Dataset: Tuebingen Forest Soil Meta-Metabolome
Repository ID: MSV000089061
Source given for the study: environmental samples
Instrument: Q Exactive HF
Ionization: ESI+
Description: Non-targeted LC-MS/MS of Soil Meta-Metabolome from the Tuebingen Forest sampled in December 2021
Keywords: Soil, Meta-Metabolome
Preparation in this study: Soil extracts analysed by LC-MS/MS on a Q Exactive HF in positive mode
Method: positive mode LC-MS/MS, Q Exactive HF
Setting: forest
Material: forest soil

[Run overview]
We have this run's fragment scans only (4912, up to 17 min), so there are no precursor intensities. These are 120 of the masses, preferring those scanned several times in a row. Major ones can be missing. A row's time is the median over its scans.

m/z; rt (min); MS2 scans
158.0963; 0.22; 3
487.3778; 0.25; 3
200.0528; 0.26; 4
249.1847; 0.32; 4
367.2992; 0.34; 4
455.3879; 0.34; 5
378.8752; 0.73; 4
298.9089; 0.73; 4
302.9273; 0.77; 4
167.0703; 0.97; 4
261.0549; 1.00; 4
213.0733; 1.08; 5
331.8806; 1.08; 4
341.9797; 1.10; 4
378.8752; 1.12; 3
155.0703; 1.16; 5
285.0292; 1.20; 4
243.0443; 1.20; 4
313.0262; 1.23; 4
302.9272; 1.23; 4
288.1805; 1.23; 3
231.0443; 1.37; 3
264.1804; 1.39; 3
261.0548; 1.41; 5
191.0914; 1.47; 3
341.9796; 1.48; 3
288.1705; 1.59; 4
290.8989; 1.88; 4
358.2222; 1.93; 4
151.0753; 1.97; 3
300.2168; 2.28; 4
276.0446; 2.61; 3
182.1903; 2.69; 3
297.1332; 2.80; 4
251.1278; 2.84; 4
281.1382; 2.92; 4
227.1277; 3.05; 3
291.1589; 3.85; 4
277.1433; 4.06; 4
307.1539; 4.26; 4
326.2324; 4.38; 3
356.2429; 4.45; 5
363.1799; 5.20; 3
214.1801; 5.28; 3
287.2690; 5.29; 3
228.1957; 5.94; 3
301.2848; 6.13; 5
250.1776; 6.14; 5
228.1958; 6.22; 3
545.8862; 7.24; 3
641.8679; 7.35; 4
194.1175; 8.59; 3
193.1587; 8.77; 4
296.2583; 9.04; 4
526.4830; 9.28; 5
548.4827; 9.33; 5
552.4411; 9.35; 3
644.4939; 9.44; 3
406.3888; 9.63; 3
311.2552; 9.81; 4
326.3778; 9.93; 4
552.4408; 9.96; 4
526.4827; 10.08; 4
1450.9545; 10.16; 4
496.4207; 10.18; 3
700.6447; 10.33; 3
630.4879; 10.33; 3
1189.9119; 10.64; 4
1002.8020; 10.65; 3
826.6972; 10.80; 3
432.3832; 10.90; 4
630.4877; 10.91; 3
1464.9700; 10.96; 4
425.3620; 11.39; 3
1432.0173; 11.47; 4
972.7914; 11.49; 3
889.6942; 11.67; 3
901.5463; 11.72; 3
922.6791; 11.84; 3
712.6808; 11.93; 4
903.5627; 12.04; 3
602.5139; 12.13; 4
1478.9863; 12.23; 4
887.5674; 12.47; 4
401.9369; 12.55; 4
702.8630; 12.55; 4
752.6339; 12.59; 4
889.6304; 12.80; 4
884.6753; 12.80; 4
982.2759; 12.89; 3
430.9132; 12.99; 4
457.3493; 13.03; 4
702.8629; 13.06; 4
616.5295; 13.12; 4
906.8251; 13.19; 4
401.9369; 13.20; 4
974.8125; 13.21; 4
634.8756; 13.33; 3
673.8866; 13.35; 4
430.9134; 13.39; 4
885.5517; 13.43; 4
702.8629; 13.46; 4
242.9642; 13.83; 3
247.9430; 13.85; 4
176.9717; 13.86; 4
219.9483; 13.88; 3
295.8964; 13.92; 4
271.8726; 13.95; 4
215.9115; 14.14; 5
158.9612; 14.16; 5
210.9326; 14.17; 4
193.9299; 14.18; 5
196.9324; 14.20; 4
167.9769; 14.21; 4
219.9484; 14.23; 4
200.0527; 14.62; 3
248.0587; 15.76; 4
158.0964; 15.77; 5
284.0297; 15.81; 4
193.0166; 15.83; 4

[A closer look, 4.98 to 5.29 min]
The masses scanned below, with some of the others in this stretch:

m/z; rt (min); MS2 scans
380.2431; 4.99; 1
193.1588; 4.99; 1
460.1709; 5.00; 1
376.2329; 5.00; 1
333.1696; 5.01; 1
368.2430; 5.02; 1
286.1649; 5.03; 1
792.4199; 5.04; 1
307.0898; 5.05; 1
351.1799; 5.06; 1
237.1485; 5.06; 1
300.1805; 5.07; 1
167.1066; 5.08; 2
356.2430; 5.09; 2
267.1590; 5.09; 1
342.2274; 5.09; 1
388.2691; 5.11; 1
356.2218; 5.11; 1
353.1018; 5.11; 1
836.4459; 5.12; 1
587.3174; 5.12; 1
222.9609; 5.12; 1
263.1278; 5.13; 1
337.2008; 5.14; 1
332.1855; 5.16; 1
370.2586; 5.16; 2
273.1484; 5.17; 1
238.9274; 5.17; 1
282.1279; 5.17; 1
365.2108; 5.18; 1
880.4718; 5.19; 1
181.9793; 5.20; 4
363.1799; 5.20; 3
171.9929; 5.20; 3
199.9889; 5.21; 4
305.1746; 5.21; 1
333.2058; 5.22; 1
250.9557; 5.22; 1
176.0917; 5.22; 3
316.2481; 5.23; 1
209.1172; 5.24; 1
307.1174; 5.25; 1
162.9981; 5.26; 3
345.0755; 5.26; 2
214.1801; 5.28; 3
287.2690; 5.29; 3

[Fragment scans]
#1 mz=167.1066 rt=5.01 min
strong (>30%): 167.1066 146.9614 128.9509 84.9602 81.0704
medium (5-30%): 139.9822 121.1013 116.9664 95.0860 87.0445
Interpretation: C10H15O2+; most likely C10H14O2 as [M+H]+. No structure assigned. Some main peaks are unassigned, so the spectrum may be mixed.

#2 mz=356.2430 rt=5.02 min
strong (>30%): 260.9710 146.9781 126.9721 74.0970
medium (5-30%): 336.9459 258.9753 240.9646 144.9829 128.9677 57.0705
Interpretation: Ion formula probably C19H34NO5+. Some main peaks are unassigned, so the spectrum may be mixed.

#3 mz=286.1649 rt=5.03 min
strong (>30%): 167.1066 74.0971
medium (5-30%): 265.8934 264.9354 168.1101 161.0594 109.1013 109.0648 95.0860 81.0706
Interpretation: Ion formula probably C14H24NO5+.
Peaks: 167.1066: C10H15O2+ loss of C4H9NO3; 109.1013: C8H13+ loss of C6H11NO5; 109.0648: C7H9O+ loss of C7H15NO4; 95.0860: C7H11+ loss of C7H13NO5; 81.0706: C6H9+; 74.0971: C4H12N+

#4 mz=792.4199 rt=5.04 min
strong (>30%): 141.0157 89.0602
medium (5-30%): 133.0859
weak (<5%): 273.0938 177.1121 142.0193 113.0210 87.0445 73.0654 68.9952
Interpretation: Fragments with one fitting formula: 89.0602 C4H9O2+. Often a marker: 89.0602 (polyethylene glycol unit); isomers are possible. No confident formula. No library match.

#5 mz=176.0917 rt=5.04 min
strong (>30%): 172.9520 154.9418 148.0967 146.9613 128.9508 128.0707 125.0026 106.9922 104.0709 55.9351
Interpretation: C7H14NO4+; most likely C7H13NO4 as [M+H]+. No structure assigned. Some main peaks are unassigned, so the spectrum may be mixed.

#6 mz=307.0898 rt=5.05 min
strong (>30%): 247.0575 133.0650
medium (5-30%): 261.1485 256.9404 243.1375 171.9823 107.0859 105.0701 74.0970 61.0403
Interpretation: Fragments with one fitting formula: 107.0859 C8H11+, 105.0701 C8H9+, 74.0970 C4H12N+. Tentative formulas, best first: C18H15N2OS+, score 0.21. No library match.

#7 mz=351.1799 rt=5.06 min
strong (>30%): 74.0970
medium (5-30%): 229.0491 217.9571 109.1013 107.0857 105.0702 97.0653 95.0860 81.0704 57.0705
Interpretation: C19H27O6+; most likely C19H26O6 as [M+H]+. No structure assigned. Some main peaks are unassigned, so the spectrum may be mixed.

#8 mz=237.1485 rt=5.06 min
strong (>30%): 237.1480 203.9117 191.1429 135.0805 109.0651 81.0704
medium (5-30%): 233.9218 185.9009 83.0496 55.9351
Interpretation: The ion is C14H21O3+. Possibly formed in the source.
Peaks: 237.1480: C14H21O3+ (precursor); 191.1429: C13H19O+ loss of CH2O2; 135.0805: C9H11O+ loss of C5H10O2; 109.0651: C7H9O+ loss of C7H12O2; 83.0496: C5H7O+ loss of C9H14O2; 81.0704: C6H9+ loss of C8H12O3

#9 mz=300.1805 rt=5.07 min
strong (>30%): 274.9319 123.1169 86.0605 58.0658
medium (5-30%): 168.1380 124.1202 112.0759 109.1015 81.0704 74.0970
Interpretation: The ion is C15H26NO5+.
Peaks: 168.1380: C10H18NO+ loss of C5H8O4; 123.1169: C9H15+ loss of C6H11NO5; 112.0759: C6H10NO+ loss of C9H16O4; 109.1015: C8H13+ loss of C7H13NO5; 86.0605: C4H8NO+; 81.0704: C6H9+; 74.0970: C4H12N+; 58.0658: C3H8N+

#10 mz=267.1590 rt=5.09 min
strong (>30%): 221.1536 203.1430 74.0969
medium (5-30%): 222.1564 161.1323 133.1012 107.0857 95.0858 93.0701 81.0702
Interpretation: C15H23O4+; most likely C15H22O4 as [M+H]+. No structure assigned.
Peaks: 221.1536: C14H21O2+ loss of CH2O2; 203.1430: C14H19O+ loss of CH2O2 + H2O; 161.1323: C12H17+ loss of C3H6O4; 107.0857: C8H11+ loss of C7H12O4; 95.0858: C7H11+ loss of C8H12O4; 93.0701: C7H9+ loss of C8H14O4; 81.0702: C6H9+ loss of C9H14O4

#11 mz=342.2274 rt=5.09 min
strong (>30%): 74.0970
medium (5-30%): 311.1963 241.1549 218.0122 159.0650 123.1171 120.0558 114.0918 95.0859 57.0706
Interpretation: Ion formula probably C18H32NO5+.
Peaks: 159.0650: C7H11O4+ loss of C11H21NO; 123.1171: C9H15+; 114.0918: C6H12NO+; 95.0859: C7H11+; 74.0970: C4H12N+; 57.0706: C4H9+

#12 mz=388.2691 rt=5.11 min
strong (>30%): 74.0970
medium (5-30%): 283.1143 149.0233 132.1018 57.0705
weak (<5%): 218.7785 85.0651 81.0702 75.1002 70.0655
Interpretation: Ion formula probably C20H38NO6+.
Peaks: 149.0233: C8H5O3+; 57.0705: C4H9+

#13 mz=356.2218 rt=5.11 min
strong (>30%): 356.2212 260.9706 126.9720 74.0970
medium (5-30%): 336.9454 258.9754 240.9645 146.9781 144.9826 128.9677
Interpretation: Ion formula probably C22H30NO3+. Some main peaks are unassigned, so the spectrum may be mixed.

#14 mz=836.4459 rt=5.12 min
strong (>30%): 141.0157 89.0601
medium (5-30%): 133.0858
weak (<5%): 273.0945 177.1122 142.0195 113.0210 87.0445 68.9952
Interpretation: Fragments with one fitting formula: 89.0601 C4H9O2+. Often a marker: 89.0601 (polyethylene glycol unit); isomers are possible. No confident formula. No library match.

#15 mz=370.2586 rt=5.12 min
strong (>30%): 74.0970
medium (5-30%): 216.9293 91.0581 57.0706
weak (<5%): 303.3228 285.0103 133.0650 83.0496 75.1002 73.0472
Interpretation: The ion is C20H36NO5+.
Peaks: 57.0706: C4H9+

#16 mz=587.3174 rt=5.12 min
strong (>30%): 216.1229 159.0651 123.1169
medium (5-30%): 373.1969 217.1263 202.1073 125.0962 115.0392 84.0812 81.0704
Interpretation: Fragments with one fitting formula: 125.0962 C8H13O+, 123.1169 C9H15+, 115.0392 C5H7O3+, 84.0812 C5H10N+, 81.0704 C6H9+. Often a marker: 84.0812 (lysine or pipecolate immonium); isomers are possible. Tentative formulas, best first: C28H47N2O11+, score 0.27. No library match.

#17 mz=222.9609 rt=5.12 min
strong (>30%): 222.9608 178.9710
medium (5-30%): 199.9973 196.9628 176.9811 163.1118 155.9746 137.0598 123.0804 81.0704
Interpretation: Neutral losses: CO2 to 178.9710. No confident formula. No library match.

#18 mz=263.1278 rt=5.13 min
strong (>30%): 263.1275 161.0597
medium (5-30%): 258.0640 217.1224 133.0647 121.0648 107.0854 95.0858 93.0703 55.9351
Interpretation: The ion is C15H19O4+.
Peaks: 263.1275: C15H19O4+ (precursor); 217.1224: C14H17O2+ loss of CH2O2; 161.0597: C10H9O2+ loss of C5H10O2; 133.0647: C9H9O+ loss of C6H10O3; 121.0648: C8H9O+ loss of C7H10O3; 107.0854: C8H11+ loss of C7H8O4; 95.0858: C7H11+ loss of C8H8O4; 93.0703: C7H9+ loss of C8H10O4

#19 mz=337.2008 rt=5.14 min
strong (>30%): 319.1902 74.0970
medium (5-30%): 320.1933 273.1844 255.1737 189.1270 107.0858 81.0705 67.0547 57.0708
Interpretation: C19H29O5+; most likely C19H28O5 as [M+H]+. No structure assigned.
Peaks: 319.1902: C19H27O4+ loss of H2O; 189.1270: C13H17O+ loss of C6H12O4; 107.0858: C8H11+; 81.0705: C6H9+; 67.0547: C5H7+; 57.0708: C4H9+

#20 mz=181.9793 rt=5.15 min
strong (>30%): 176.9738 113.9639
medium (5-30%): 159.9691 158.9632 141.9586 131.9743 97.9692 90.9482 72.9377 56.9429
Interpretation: Likely inorganic or metal-containing ion.

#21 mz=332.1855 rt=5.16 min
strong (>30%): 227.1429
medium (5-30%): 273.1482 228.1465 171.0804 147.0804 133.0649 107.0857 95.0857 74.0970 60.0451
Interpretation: The ion is C19H26NO4+.
Peaks: 273.1482: C17H21O3+ loss of C2H5NO; 227.1429: C16H19O+ loss of C3H7NO3; 171.0804: C12H11O+ loss of C7H15NO3; 147.0804: C10H11O+ loss of C9H15NO3; 133.0649: C9H9O+ loss of C10H17NO3; 107.0857: C8H11+; 95.0857: C7H11+

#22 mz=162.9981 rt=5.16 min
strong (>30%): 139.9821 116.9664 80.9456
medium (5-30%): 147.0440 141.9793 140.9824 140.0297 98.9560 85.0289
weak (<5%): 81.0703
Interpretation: Likely inorganic or metal-containing ion.

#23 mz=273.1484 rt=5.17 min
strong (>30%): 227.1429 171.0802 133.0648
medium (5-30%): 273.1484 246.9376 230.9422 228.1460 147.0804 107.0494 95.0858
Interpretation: C17H21O3+; most likely C17H20O3 as [M+H]+. No structure assigned.
Peaks: 273.1484: C17H21O3+ (precursor); 227.1429: C16H19O+ loss of CH2O2; 171.0802: C12H11O+ loss of C5H10O2; 147.0804: C10H11O+ loss of C7H10O2; 133.0648: C9H9O+ loss of C8H12O2; 107.0494: C7H7O+ loss of C10H14O2; 95.0858: C7H11+ loss of C10H10O3
Chance of each structure for C17H20O3 [M+H]+: CC1(C(=O)O)CCCC2(C)c3ccccc3C(=O)CC12, p=0.12; CC12CCC3c4ccc(O)cc4CCC3C1COC2=O, p=0.11; other, p=0.77

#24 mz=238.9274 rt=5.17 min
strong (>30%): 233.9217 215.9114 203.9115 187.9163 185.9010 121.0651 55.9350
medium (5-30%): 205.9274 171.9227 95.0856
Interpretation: Reads as iron adduct ion (FeC4H6NO5Cl+).

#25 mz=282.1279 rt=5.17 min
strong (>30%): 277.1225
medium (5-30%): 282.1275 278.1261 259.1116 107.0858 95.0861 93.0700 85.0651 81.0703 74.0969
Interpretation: Fragments with one fitting formula: 107.0858 C8H11+, 95.0861 C7H11+, 93.0700 C7H9+, 85.0651 C5H9O+, 81.0703 C6H9+, 74.0969 C4H12N+. No confident formula. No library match.

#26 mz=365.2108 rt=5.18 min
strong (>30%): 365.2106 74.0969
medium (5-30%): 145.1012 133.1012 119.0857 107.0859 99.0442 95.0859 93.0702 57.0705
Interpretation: Fragments with one fitting formula: 145.1012 C11H13+, 119.0857 C9H11+, 107.0859 C8H11+, 99.0442 C5H7O2+, 95.0859 C7H11+, 93.0702 C7H9+, 74.0969 C4H12N+. No confident formula. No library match.

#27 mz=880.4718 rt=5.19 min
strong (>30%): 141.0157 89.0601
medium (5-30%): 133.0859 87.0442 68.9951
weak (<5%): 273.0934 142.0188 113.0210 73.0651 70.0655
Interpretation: Fragments with one fitting formula: 89.0601 C4H9O2+, 87.0442 C4H7O2+. Often a marker: 89.0601 (polyethylene glycol unit); isomers are possible. No confident formula. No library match.

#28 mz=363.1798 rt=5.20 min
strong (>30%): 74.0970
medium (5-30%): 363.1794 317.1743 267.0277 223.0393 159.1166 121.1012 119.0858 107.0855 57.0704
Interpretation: C20H27O6+; most likely C20H26O6 as [M+H]+. No structure assigned. Some main peaks are unassigned, so the spectrum may be mixed.

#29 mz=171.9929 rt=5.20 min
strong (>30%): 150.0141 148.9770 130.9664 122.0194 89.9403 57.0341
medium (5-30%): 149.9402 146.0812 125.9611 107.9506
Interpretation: Reads as iron adduct ion (FeC4H8N2O2+).

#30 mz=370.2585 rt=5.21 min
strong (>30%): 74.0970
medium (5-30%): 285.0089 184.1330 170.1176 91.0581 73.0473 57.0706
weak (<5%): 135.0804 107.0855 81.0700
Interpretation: The ion is C20H36NO5+.
Peaks: 184.1330: C10H18NO2+ loss of C10H18O3; 170.1176: C9H16NO2+; 57.0706: C4H9+

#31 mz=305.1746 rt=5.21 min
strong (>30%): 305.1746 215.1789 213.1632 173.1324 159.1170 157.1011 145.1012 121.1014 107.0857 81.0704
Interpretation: The ion is C18H25O4+.
Peaks: 305.1746: C18H25O4+ (precursor); 215.1789: C16H23+ loss of C2H2O4; 173.1324: C13H17+ loss of C5H8O4; 159.1170: C12H15+ loss of C6H10O4; 157.1011: C12H13+ loss of C6H12O4; 145.1012: C11H13+ loss of C7H12O4; 107.0857: C8H11+ loss of C10H14O4; 81.0704: C6H9+

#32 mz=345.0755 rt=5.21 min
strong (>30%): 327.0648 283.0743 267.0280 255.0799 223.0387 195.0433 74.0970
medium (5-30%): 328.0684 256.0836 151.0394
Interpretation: Neutral losses: H2O to 327.0648. Fragments with one fitting formula: 74.0970 C4H12N+. No confident formula. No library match.

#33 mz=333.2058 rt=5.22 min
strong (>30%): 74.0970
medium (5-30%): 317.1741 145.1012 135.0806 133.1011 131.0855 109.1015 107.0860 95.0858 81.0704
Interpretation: C20H29O4+; most likely C20H28O4 as [M+H]+. No structure assigned.
Peaks: 145.1012: C11H13+ loss of C9H16O4; 135.0806: C9H11O+ loss of C11H18O3; 131.0855: C10H11+; 109.1015: C8H13+; 107.0860: C8H11+; 95.0858: C7H11+; 81.0704: C6H9+

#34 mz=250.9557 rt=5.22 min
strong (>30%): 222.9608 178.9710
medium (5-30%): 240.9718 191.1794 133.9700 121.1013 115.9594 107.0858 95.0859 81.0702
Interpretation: Neutral losses: CO to 222.9608. No confident formula. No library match.

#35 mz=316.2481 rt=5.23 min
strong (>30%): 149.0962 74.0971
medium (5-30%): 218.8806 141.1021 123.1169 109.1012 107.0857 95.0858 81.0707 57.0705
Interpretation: Ion formula probably C17H34NO4+.
Peaks: 149.0962: C10H13O+; 123.1169: C9H15+ loss of C8H19NO4; 109.1012: C8H13+; 107.0857: C8H11+; 95.0858: C7H11+; 81.0707: C6H9+; 57.0705: C4H9+

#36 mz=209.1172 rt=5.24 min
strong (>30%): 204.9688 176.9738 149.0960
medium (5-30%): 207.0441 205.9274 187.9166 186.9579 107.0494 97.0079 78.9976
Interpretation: Ion formula probably C12H17O3+. Some main peaks are unassigned, so the spectrum may be mixed.

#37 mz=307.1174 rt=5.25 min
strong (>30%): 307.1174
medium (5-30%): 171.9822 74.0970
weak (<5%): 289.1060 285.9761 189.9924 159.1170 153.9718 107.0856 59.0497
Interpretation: Ion formula probably C16H19O6+.
Peaks: 307.1174: C16H19O6+ (precursor); 159.1170: C12H15+ loss of C4H4O6; 107.0856: C8H11+; 59.0497: C3H7O+

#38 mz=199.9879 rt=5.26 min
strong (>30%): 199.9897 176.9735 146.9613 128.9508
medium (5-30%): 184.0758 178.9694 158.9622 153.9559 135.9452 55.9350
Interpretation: Likely inorganic or metal-containing ion.

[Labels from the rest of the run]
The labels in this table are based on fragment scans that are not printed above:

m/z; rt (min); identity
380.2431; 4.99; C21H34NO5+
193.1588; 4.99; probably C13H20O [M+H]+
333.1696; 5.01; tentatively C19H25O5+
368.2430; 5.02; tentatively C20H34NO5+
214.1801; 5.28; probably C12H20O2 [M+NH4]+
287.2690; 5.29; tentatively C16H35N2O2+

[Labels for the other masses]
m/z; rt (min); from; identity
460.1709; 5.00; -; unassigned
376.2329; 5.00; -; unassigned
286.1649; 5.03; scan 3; tentatively C14H24NO5+
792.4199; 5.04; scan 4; unassigned
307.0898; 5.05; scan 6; unassigned
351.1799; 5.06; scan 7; probably C19H26O6 [M+H]+ (the spectrum may be mixed)
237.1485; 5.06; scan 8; C14H21O3+
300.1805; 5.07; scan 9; C15H26NO5+
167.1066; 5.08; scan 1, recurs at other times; probably C10H14O2 [M+H]+ (the spectrum may be mixed) (perhaps background, or a peak's tail)
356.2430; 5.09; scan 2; tentatively C19H34NO5+ (the spectrum may be mixed)
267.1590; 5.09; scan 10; probably C15H22O4 [M+H]+
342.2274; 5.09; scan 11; tentatively C18H32NO5+
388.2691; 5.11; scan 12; tentatively C20H38NO6+
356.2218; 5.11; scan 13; tentatively C22H30NO3+ (the spectrum may be mixed)
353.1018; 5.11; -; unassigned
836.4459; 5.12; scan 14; unassigned
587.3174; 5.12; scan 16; unassigned
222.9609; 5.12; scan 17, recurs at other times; unassigned (perhaps background, or a peak's tail)
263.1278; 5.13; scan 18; C15H19O4+
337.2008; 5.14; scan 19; probably C19H28O5 [M+H]+
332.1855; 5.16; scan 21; C19H26NO4+
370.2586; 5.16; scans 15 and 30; C20H36NO5+
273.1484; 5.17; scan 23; probably C17H20O3 [M+H]+
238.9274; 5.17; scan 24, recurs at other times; probably an iron adduct ion (perhaps background, or a peak's tail)
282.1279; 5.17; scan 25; unassigned
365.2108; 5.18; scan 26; unassigned
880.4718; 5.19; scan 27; unassigned
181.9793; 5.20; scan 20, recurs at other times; probably an inorganic or metal-containing ion (perhaps background, or a peak's tail)
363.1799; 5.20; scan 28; probably C20H26O6 [M+H]+ (the spectrum may be mixed)
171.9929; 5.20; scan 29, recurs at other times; probably an iron adduct ion (perhaps background, or a peak's tail)
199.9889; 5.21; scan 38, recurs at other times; probably an inorganic or metal-containing ion (perhaps background, or a peak's tail)
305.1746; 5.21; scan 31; C18H25O4+
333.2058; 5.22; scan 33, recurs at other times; probably C20H28O4 [M+H]+ (perhaps background, or a peak's tail)
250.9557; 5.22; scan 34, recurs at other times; unassigned (perhaps background, or a peak's tail)
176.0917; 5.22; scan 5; probably C7H13NO4 [M+H]+ (the spectrum may be mixed)
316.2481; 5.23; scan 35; tentatively C17H34NO4+
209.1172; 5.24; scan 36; tentatively C12H17O3+ (the spectrum may be mixed)
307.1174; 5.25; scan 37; tentatively C16H19O6+
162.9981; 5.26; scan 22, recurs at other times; probably an inorganic or metal-containing ion (perhaps background, or a peak's tail)
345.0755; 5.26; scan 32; unassigned